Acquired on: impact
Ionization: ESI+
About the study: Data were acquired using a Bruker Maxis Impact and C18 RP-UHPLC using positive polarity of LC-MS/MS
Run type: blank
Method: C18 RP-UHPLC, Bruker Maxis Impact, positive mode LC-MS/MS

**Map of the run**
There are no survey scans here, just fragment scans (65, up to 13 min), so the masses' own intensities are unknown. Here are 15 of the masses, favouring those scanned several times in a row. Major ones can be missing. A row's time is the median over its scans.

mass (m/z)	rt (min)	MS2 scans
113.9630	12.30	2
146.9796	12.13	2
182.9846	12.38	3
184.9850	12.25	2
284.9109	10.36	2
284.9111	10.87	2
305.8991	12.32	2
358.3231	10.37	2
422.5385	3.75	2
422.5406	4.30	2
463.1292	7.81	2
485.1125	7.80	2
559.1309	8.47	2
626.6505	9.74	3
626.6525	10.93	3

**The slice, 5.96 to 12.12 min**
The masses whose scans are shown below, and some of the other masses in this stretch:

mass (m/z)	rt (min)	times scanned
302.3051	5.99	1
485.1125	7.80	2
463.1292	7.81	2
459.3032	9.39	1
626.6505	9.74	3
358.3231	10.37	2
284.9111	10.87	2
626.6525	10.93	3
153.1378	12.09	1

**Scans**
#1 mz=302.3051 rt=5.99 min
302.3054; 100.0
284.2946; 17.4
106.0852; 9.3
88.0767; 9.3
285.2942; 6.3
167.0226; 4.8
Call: C18H40NO2+; most likely C18H39NO2 as [M+H]+. No structure assigned.
Ranked candidates:
stearic acid, CCCCCCCCCCCCCCCCCC(=O)O as [M+NH4]+ 9%
2,2'-(Tetradecylimino)diethanol, CCCCCCCCCCCCCCN(CCO)CCO as [M+H]+ 5%
not listed 86%
Peaks:
302.3054: precursor
284.2946: C18H38NO+ (H2O lost)
106.0852: C4H12NO2+
88.0767: C4H10NO+

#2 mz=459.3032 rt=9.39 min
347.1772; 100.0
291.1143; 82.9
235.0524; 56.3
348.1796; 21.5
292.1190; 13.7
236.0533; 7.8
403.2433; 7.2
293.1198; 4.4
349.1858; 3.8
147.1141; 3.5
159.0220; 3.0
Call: C28H44O3P+; most likely C28H43O3P as [M+H]+. No structure assigned. Class: Benzene and substituted derivatives.
Ranked candidates for C28H43O3P [M+H]+:
bis(2,4-ditert-butylphenyl) hydrogen phosphite, CC(C)(C)c1ccc(OP(O)Oc2ccc(C(C)(C)C)cc2C(C)(C)C)c(C(C)(C)C)c1 49%
bis(3,5-ditert-butylphenyl) hydrogen phosphite, CC(C)(C)c1cc(OP(O)Oc2cc(C(C)(C)C)cc(C(C)(C)C)c2)cc(C(C)(C)C)c1 3%
bis(3,4-ditert-butylphenyl) hydrogen phosphite, CC(C)(C)c1ccc(OP(O)Oc2ccc(C(C)(C)C)c(C(C)(C)C)c2)cc1C(C)(C)C 3%
not listed 45%
Peaks:
347.1772: C20H28O3P+
291.1143: C16H20O3P+

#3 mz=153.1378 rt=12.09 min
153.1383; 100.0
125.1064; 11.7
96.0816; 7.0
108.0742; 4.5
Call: Ion formula C9H17N2+; adduct and structure open. Class: Azepanes.
Peaks:
153.1383: precursor
125.1064: C7H13N2+ (C2H4 lost)
96.0816: C6H10N+ (C3H7N lost)

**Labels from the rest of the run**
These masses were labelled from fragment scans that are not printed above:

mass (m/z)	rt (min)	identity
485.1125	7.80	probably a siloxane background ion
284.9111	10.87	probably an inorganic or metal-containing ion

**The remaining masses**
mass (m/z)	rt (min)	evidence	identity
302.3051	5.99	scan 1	probably C18H39NO2 [M+H]+
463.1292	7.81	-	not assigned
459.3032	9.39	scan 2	probably C28H43O3P [M+H]+
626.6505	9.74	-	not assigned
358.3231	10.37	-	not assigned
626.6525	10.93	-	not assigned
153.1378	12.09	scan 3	C9H17N2+